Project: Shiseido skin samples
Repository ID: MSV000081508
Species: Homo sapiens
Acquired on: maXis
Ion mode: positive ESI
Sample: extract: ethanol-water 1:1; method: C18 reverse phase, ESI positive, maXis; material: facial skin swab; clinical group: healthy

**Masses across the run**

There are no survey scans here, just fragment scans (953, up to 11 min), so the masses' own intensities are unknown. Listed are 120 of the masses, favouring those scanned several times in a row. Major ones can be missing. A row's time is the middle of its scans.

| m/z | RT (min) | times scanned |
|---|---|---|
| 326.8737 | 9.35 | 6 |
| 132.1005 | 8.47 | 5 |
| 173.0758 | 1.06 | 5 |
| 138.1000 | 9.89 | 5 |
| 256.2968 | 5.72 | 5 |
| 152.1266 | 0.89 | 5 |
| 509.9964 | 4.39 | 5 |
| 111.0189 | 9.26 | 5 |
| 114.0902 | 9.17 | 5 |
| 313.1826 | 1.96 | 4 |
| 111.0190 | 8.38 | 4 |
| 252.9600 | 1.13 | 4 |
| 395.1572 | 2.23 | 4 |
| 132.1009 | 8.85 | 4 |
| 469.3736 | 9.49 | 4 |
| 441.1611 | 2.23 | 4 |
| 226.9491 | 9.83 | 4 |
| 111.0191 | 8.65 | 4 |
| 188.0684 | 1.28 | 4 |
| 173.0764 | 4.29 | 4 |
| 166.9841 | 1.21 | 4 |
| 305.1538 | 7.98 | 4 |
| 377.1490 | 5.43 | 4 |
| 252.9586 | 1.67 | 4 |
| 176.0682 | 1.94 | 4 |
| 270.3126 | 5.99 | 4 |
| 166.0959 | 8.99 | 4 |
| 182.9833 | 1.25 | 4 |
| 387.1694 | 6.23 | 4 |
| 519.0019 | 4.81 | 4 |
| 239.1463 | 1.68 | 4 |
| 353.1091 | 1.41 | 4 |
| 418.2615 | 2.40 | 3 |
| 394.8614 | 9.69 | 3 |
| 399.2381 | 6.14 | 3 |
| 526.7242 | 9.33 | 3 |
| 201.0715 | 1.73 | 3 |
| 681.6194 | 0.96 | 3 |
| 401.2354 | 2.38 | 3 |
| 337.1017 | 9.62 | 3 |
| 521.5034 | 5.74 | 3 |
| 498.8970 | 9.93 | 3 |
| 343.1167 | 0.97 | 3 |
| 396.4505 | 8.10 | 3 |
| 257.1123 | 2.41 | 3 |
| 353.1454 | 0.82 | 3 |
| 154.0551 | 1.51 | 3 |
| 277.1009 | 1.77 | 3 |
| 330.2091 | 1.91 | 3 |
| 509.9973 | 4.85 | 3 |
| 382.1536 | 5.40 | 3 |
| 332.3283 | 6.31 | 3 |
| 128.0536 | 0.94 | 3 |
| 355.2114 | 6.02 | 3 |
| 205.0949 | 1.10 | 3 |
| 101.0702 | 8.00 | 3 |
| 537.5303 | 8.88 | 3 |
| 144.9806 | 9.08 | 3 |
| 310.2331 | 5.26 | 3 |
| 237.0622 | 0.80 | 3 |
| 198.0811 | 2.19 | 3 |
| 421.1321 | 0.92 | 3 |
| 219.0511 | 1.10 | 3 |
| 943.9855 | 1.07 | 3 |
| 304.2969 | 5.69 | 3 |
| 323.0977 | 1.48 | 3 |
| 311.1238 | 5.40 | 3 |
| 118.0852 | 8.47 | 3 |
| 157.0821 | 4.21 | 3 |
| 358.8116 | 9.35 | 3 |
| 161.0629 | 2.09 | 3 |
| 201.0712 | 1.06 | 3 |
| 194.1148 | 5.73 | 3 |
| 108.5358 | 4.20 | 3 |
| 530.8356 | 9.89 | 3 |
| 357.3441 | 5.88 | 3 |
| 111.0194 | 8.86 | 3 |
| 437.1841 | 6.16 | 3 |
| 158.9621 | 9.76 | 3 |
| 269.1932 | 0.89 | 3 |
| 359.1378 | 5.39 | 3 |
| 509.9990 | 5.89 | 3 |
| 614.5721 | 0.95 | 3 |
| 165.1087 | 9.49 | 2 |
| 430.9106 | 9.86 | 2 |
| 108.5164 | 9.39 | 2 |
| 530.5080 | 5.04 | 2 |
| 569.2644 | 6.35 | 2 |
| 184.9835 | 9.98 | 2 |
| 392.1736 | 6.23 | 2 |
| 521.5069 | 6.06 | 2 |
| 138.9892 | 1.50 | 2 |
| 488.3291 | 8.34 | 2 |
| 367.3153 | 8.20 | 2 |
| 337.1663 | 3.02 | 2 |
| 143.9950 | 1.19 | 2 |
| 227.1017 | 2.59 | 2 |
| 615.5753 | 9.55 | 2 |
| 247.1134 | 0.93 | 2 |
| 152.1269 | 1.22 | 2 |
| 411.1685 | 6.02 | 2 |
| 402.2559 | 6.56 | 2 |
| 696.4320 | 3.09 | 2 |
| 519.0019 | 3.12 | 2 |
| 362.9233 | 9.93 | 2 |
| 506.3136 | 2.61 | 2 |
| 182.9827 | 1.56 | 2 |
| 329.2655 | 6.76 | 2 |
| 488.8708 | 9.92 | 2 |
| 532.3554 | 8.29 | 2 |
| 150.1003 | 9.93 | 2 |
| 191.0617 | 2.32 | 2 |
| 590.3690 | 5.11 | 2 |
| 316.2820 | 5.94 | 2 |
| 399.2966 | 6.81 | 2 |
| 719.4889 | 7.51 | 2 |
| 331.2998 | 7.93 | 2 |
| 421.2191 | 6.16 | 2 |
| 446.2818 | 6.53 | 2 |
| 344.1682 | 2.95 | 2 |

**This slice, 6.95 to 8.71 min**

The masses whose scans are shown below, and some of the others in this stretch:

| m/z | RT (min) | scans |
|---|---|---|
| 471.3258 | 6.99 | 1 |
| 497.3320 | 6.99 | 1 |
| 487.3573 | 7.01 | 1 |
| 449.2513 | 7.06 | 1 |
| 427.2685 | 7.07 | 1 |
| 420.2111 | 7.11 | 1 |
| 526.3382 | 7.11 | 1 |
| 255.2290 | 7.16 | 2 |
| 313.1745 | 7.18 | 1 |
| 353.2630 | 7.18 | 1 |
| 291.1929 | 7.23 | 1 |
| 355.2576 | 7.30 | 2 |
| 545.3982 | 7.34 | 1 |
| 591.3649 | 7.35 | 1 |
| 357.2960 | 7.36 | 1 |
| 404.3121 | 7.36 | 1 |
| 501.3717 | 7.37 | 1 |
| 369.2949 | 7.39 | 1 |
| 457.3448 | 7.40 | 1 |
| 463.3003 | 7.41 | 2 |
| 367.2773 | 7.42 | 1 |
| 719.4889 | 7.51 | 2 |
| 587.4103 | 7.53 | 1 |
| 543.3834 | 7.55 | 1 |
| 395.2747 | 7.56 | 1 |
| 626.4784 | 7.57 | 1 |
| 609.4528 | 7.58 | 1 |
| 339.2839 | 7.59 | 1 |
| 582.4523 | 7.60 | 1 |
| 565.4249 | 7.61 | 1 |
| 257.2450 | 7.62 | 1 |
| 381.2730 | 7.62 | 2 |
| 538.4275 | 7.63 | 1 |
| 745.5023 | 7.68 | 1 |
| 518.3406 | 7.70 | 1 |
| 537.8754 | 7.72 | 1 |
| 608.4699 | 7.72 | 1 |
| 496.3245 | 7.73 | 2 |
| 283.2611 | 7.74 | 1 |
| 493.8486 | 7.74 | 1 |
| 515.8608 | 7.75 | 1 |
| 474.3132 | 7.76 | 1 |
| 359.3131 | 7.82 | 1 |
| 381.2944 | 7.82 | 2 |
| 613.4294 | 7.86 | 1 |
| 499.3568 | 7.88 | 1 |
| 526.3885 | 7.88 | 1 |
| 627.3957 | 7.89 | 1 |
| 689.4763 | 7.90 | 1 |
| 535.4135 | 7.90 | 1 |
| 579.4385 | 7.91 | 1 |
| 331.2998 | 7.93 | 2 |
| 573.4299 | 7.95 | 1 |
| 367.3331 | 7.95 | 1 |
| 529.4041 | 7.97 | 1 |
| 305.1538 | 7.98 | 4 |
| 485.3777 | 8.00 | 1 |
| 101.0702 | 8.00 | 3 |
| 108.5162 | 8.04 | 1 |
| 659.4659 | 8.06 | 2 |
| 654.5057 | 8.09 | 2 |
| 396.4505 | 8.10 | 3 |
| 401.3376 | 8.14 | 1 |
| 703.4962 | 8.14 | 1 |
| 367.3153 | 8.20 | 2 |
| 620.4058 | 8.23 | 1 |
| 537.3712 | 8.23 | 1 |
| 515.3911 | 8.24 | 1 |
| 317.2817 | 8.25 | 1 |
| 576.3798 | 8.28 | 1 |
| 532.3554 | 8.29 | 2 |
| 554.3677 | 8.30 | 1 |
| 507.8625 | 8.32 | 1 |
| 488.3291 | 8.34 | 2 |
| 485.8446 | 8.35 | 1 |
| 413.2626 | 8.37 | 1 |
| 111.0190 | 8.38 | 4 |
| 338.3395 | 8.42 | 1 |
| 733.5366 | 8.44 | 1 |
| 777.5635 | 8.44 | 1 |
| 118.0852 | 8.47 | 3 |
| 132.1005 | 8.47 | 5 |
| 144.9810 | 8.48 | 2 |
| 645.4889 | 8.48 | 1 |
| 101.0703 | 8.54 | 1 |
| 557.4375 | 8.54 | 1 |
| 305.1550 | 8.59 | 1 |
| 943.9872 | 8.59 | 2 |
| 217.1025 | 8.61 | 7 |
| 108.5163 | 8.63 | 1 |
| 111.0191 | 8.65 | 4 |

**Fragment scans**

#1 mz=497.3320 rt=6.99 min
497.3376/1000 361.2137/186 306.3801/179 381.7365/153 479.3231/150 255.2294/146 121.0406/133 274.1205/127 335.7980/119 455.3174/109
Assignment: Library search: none. Formula: undetermined. Mass differences fit H2O to 479.3231, C2H2O to 455.3174.

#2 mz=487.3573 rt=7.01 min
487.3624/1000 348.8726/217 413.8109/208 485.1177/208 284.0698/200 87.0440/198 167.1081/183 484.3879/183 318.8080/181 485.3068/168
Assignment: Ion formula probably C25H52NaO7+. This ion alone may not settle the call. Much of the strong signal is not assigned to this ion.

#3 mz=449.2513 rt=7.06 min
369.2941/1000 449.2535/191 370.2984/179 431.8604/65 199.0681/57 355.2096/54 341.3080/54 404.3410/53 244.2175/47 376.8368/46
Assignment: Likely 2-[2-(2-tetradecoxyethoxy)ethoxy]ethyl hydrogen sulfate, CCCCCCCCCCCCCCOCCOCCOCCOS(=O)(=O)O or a close isomer (C20H42O7S, [M+Na]+). Likely class: Organic sulfuric acids and derivatives. A better scan would help confirm this.
Fragment ions: m/z 369.2941 C20H42NaO4+; m/z 449.2535 C20H42NaO7S+ precursor

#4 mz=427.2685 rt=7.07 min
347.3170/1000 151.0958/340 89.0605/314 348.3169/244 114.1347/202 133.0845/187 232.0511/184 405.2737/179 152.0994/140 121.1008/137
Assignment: Comes out with scan 3, and the two masses fit one molecule, C20H42O7S, as [M+Na]+ there and [M+H]+ here. Tentatively 2-[2-(2-tetradecoxyethoxy)ethoxy]ethyl hydrogen sulfate, CCCCCCCCCCCCCCOCCOCCOCCOS(=O)(=O)O or a related isomer (C20H42O7S, [M+H]+). Likely class: Organic sulfuric acids and derivatives. A better scan would help confirm this.
Fragment ions: m/z 89.0605 C4H9O2+; m/z 121.1008 C9H13+; m/z 133.0845 C6H13O3+; m/z 151.0958 C6H15O4+; m/z 347.3170 C20H43O4+

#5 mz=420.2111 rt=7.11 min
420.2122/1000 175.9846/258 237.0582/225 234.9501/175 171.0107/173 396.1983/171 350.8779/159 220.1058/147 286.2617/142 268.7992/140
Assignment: Ion formula probably C24H31NNaO4+. This ion alone may not settle the call. Much of the strong signal is not assigned to this ion.

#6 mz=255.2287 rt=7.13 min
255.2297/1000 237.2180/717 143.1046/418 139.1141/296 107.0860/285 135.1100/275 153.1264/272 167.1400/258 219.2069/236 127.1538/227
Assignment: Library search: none. Formula: undetermined. Mass differences fit H2O to 237.2180, 2 H2O to 219.2069.

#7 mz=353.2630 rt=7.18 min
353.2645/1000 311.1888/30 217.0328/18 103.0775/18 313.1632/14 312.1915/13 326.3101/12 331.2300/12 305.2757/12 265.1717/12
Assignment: Ion formula probably C19H38NaO4+. This ion alone may not settle the call.

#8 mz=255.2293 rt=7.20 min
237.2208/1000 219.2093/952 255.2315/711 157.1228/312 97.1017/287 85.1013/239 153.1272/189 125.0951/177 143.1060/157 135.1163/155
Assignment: Ion formula probably C16H31O2+.
Fragment ions: m/z 85.1013 C6H13+; m/z 97.1017 C7H13+; m/z 125.0951 C8H13O+; m/z 135.1163 C10H15+; m/z 143.1060 C8H15O2+; m/z 153.1272 C10H17O+; m/z 157.1228 C9H17O2+; m/z 219.2093 C16H27+; m/z 237.2208 C16H29O+; m/z 255.2315 C16H31O2+ precursor

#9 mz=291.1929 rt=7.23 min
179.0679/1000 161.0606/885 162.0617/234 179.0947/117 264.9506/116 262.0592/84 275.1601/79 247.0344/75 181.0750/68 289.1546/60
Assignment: Ion formula C18H27O3+; adduct and structure open. A better scan would help confirm this. Much of the strong signal is not assigned to this ion.

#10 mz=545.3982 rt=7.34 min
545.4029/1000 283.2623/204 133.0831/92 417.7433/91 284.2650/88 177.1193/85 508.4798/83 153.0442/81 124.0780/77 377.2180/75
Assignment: Ion formula probably C28H58NaO8+. This ion alone may not settle the call.

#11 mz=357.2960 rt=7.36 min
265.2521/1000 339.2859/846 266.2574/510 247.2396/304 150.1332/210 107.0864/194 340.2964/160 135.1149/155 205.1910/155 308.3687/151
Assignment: Likely formula C21H40O4 ([M+H]+, ion C21H41O4+). A better scan would help confirm this.
Fragment ions: m/z 107.0864 C8H11+; m/z 247.2396 C18H31+; m/z 265.2521 C18H33O+; m/z 339.2859 C21H39O3+

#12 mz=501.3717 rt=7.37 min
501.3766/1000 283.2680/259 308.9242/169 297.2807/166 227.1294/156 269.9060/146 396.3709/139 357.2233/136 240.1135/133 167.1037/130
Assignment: Ion formula probably C26H54NaO7+. This ion alone may not settle the call.

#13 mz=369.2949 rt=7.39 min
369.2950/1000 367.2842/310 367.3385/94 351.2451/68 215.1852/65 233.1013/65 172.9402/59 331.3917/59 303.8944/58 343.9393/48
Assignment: Ion formula probably C20H42NaO4+. This ion alone may not settle the call.

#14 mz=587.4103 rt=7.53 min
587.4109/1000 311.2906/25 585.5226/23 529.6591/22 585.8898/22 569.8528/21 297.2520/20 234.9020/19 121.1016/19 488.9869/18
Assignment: Ion formula probably C30H60NaO9+. This ion alone may not settle the call.

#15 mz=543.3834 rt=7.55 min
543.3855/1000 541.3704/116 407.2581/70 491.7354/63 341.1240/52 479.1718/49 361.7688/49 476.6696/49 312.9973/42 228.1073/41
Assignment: Ion formula probably C28H56NaO8+. This ion alone may not settle the call.

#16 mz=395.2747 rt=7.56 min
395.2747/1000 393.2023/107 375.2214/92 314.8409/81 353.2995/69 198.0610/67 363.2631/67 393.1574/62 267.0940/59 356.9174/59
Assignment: Ion formula C21H40NaO5+; adduct and structure open. This ion alone may not settle the call.

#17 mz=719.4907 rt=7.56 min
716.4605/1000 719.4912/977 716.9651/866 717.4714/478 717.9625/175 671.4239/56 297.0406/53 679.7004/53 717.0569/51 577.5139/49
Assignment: Ion formula probably C36H72NaO12+. Much of the strong signal is not assigned to this ion.

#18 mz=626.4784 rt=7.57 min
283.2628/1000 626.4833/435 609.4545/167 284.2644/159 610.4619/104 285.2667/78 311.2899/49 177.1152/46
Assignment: Likely CCCCCCCCCCCCCCCC(=O)OCCOCCOCCOCCOCCOCCOCCOCCO or a close isomer (C32H64O10, [M+NH4]+).
Fragment ions: m/z 283.2628 C18H35O2+; m/z 609.4545 C32H65O10+; m/z 626.4833 C32H68NO10+ precursor

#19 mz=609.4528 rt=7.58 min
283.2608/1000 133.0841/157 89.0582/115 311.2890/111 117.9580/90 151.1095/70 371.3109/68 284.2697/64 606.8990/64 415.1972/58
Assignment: Comes out with scan 18, and the two masses fit one molecule, C32H64O10, as [M+NH4]+ there and [M+H]+ here. Tentatively CCCCCCCCCCCCCCCC(=O)OCCOCCOCCOCCOCCOCCOCCOCCO or a related isomer (C32H64O10, [M+H]+). A better scan would help confirm this.
Fragment ions: m/z 89.0582 C4H9O2+; m/z 283.2608 C18H35O2+

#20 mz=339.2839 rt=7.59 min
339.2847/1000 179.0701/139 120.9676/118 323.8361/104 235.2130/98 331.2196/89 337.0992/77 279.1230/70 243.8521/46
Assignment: Ion formula probably C19H40NaO3+. This ion alone may not settle the call.

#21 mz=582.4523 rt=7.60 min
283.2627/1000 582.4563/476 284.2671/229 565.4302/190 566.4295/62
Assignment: Ion formula probably C30H64NO9+. This ion alone may not settle the call.
Fragment ions: m/z 283.2627 C18H35O2+; m/z 565.4302 C30H61O9+; m/z 566.4295 C29H60NO9+; m/z 582.4563 C30H64NO9+ precursor

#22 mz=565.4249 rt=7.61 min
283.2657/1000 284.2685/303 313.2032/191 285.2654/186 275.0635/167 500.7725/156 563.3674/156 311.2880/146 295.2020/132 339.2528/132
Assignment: Ion formula probably C30H61O9+. A better scan would help confirm this.

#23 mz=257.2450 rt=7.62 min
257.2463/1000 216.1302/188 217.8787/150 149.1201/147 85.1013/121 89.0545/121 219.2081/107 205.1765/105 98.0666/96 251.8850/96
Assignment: Ion formula probably C16H33O2+. A better scan would help confirm this.

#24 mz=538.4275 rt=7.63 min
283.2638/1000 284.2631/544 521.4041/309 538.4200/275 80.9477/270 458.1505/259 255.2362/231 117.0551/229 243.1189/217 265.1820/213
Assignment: Ion formula C28H60NO8+; adduct and structure open. A better scan would help confirm this.

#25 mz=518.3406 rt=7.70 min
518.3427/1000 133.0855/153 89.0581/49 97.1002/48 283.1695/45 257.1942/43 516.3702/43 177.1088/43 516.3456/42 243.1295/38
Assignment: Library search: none. Formula: undetermined. Fragments with one fitting formula: 97.1002 C7H13+, 89.0581 C4H9O2+. Possible markers: 89.0581 (polyethylene glycol unit).

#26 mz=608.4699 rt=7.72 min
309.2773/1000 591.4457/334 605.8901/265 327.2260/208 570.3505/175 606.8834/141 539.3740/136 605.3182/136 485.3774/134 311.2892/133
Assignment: Ion formula probably C32H66NO9+. A better scan would help confirm this. Much of the strong signal is not assigned to this ion.

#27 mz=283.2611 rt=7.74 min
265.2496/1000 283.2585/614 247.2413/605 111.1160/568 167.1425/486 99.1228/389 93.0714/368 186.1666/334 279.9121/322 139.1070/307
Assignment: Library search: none. Formula: undetermined. Mass differences fit H2O to 265.2496, 2 H2O to 247.2413. Fragments with one fitting formula: 111.1160 C8H15+.

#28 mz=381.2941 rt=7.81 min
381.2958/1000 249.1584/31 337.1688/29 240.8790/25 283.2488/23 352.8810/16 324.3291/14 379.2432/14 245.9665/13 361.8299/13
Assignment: Ion formula C21H42NaO4+; adduct and structure open. This ion alone may not settle the call.

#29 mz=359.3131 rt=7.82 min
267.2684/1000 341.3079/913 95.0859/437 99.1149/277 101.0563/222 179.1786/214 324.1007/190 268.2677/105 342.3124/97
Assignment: Probably MG 18:0, C21H42O4, as [M+H]+.
Fragment ions: m/z 95.0859 C7H11+; m/z 179.1786 C13H23+; m/z 267.2684 C18H35O+; m/z 341.3079 C21H41O3+

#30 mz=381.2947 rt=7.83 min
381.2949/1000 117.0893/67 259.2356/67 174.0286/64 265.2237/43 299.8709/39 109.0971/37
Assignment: Comes out with scan 29, and the two masses fit one molecule, C21H42O4, as [M+H]+ there and [M+Na]+ here. So this ion is probably C21H42NaO4+.

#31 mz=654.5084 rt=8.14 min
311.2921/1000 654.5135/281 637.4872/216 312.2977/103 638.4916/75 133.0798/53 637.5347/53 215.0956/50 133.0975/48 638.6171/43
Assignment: Tentatively CCCCCCCCCCCCCCCCCC(=O)OCCOCCOCCOCCOCCOCCOCCOCCO or a related isomer (C34H68O10, [M+NH4]+). A better scan would help confirm this.
Fragment ions: m/z 311.2921 C20H39O2+; m/z 637.4872 C34H69O10+; m/z 654.5135 C34H72NO10+ precursor

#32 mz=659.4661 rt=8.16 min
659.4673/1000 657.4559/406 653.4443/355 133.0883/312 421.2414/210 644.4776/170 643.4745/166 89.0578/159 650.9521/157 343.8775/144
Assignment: Appears at about the same time as scan 31, and together they fit one molecule, C34H68O10, as [M+NH4]+ there and [M+Na]+ here. The ion is then C34H68NaO10+.

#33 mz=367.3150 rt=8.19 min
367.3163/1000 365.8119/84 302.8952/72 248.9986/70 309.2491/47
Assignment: Ion formula C21H44NaO3+; adduct and structure open. This ion alone may not settle the call.

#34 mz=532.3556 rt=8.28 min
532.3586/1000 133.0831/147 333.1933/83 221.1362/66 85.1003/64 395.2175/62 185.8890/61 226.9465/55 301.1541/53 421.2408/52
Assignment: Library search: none. Formula: undetermined. Fragments with one fitting formula: 85.1003 C6H13+.

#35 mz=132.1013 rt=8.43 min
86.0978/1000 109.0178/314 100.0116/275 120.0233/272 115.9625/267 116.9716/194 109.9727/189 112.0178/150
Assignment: Likely formula C6H13NO2 ([M+H]+, ion C6H14NO2+). Much of the strong signal is not assigned to this ion.

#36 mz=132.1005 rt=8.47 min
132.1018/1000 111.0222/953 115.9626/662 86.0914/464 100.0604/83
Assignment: Ion formula probably C6H14NO2+. A better scan would help confirm this. Much of the strong signal is not assigned to this ion.

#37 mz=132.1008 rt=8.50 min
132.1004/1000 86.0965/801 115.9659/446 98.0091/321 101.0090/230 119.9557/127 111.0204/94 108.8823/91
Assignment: Likely formula C6H13NO2 ([M+H]+, ion C6H14NO2+).

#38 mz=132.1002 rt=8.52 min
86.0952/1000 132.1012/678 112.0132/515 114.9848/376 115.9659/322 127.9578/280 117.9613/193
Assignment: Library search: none. Formula: undetermined. Mass differences fit CH2O2 to 86.0952. Fragments with one fitting formula: 86.0952 C5H12N+. Possible markers: 86.0952 (leucine or isoleucine immonium).

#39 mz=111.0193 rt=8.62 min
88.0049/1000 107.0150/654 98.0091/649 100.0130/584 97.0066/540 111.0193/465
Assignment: Ion formula probably C2H8O3P+. A better scan would help confirm this.

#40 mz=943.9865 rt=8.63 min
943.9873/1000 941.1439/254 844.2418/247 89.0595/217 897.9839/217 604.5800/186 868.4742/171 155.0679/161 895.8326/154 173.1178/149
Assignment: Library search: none. Formula: undetermined. Mass differences fit CH2O2 to 897.9839. Fragments with one fitting formula: 89.0595 C4H9O2+. Possible markers: 89.0595 (polyethylene glycol unit).

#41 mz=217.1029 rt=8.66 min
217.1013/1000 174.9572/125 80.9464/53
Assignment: Likely inorganic or metal-containing ion. A better scan would help confirm this.

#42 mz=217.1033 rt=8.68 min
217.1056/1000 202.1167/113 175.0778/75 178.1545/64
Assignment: Likely inorganic or metal-containing ion. A better scan would help confirm this.

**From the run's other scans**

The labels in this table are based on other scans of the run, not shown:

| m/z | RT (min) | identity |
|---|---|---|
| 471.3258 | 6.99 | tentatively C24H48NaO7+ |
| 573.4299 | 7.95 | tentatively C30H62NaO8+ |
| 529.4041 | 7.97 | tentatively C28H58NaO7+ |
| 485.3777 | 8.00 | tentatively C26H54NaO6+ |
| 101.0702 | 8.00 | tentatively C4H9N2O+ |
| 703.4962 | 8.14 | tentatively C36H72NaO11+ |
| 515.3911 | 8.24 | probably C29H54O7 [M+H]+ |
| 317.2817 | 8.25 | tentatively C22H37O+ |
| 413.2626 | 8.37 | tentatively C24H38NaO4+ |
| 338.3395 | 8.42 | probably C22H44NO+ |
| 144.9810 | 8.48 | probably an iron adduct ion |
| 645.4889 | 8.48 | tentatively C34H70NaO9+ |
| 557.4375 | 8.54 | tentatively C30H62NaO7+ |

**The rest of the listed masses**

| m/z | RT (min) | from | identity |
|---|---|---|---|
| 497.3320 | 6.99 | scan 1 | not assigned |
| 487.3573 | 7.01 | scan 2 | tentatively C25H52NaO7+ (the spectrum may be mixed) |
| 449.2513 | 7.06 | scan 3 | likely 2-[2-(2-tetradecoxyethoxy)ethoxy]ethyl hydrogen sulfate or an isomer, C20H42O7S [M+Na]+, usually a lab contaminant |
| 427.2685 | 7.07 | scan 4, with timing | probably [M+H]+ of the molecule that gives 449.2513 (C20H42O7S), usually a lab contaminant |
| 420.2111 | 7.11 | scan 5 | tentatively C24H31NNaO4+ (the spectrum may be mixed) |
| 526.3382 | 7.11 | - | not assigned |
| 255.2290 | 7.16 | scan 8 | tentatively C16H31O2+ |
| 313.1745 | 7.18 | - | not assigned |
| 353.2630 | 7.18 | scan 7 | tentatively C19H38NaO4+ |
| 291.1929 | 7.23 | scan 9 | probably C18H27O3+ (the spectrum may be mixed) |
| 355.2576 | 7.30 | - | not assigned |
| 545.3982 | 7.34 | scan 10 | tentatively C28H58NaO8+ |
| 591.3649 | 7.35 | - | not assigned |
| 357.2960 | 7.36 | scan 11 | probably C21H40O4 [M+H]+ |
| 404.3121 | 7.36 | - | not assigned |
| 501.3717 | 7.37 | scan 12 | tentatively C26H54NaO7+ |
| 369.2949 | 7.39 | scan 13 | tentatively C20H42NaO4+ |
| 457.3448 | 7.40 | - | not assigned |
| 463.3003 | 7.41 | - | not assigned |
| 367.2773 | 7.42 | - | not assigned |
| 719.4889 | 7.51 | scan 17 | tentatively C36H72NaO12+ (the spectrum may be mixed) |
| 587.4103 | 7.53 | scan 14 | tentatively C30H60NaO9+ |
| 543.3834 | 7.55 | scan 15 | tentatively C28H56NaO8+ |
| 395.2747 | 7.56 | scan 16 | probably C21H40NaO5+ |
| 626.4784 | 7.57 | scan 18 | likely CCCCCCCCCCCCCCCC(=O)OCCOCCOCCOCCOCCOCCOCCOCCO or an isomer, C32H64O10 [M+NH4]+, usually a lab contaminant |
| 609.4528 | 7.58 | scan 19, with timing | probably [M+H]+ of the molecule that gives 626.4784 (C32H64O10), usually a lab contaminant |
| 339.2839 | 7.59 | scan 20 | tentatively C19H40NaO3+ |
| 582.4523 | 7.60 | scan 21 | tentatively C30H64NO9+ |
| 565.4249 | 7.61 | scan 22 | tentatively C30H61O9+ |
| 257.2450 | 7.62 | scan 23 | tentatively C16H33O2+ |
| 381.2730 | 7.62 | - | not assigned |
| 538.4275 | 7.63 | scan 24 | probably C28H60NO8+ |
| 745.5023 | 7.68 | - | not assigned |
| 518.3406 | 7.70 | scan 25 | not assigned |
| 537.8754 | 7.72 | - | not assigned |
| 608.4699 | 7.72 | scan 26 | tentatively C32H66NO9+ (the spectrum may be mixed) |
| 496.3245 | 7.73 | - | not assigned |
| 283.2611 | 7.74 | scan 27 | not assigned |
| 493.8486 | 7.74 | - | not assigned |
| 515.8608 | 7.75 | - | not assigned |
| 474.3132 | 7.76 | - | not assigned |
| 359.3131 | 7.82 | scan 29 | likely MG 18:0, C21H42O4 [M+H]+ |
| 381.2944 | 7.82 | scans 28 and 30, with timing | probably [M+Na]+ of the molecule that gives 359.3131 (likely MG 18:0) |
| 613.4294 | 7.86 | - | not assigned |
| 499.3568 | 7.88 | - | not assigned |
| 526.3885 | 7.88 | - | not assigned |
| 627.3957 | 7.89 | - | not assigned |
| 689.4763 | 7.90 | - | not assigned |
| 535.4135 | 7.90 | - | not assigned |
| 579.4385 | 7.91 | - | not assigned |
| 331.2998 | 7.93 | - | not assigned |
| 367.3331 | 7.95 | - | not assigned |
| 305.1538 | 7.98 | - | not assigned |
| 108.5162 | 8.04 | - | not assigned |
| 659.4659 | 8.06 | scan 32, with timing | probably [M+Na]+ of the molecule that gives 654.5057 (C34H68O10), usually a lab contaminant |
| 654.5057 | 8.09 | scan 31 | tentatively CCCCCCCCCCCCCCCCCC(=O)OCCOCCOCCOCCOCCOCCOCCOCCO or an isomer, C34H68O10 [M+NH4]+, usually a lab contaminant |
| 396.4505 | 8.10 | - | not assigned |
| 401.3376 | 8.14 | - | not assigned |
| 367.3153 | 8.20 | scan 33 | probably C21H44NaO3+ |
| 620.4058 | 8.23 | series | likely an ethoxylated polymer, one of a series 44.026 Da apart in neutral mass |
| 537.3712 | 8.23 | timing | probably [M+Na]+ of the molecule that gives 515.3911 (C29H54O7) |
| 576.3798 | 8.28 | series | likely an ethoxylated polymer, one of a series 44.026 Da apart in neutral mass |
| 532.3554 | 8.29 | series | likely an ethoxylated polymer, one of a series 44.026 Da apart in neutral mass |
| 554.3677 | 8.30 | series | likely an ethoxylated polymer, one of a series 44.026 Da apart in neutral mass |
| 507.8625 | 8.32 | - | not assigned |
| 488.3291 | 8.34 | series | likely an ethoxylated polymer, one of a series 44.026 Da apart in neutral mass |
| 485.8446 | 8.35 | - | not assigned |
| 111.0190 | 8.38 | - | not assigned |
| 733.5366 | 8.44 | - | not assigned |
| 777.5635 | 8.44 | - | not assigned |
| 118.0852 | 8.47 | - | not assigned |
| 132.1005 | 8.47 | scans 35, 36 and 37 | probably C6H13NO2 [M+H]+ (the spectrum may be mixed) |
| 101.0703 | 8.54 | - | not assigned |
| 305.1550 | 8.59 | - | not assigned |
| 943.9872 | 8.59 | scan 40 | not assigned |
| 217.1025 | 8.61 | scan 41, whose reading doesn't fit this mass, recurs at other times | not assigned (perhaps background, or a peak's tail) |
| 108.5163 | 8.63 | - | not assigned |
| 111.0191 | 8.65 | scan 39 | tentatively C2H8O3P+ |

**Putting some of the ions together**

- At 7.06 min, 2 masses probably come from one molecule, likely 2-[2-(2-tetradecoxyethoxy)ethoxy]ethyl hydrogen sulfate or an isomer (C20H42O7S), usually a lab contaminant: 449.2513 [M+Na]+ and 427.2685 [M+H]+.
- At 7.57 min, 2 masses probably come from one molecule, likely CCCCCCCCCCCCCCCC(=O)OCCOCCOCCOCCOCCOCCOCCOCCO or an isomer (C32H64O10), usually a lab contaminant: 626.4784 [M+NH4]+ and 609.4528 [M+H]+.
- At 7.82 min, 2 masses probably come from one molecule, likely MG 18:0 (C21H42O4): 359.3131 [M+H]+ and 381.2944 [M+Na]+.
- At 8.09 min, 2 masses probably come from one molecule, tentatively CCCCCCCCCCCCCCCCCC(=O)OCCOCCOCCOCCOCCOCCOCCOCCO or an isomer (C34H68O10), usually a lab contaminant: 654.5057 [M+NH4]+ and 659.4659 [M+Na]+.
- At 8.24 min, 2 masses probably come from one molecule, C29H54O7: 515.3911 [M+H]+ and 537.3712 [M+Na]+.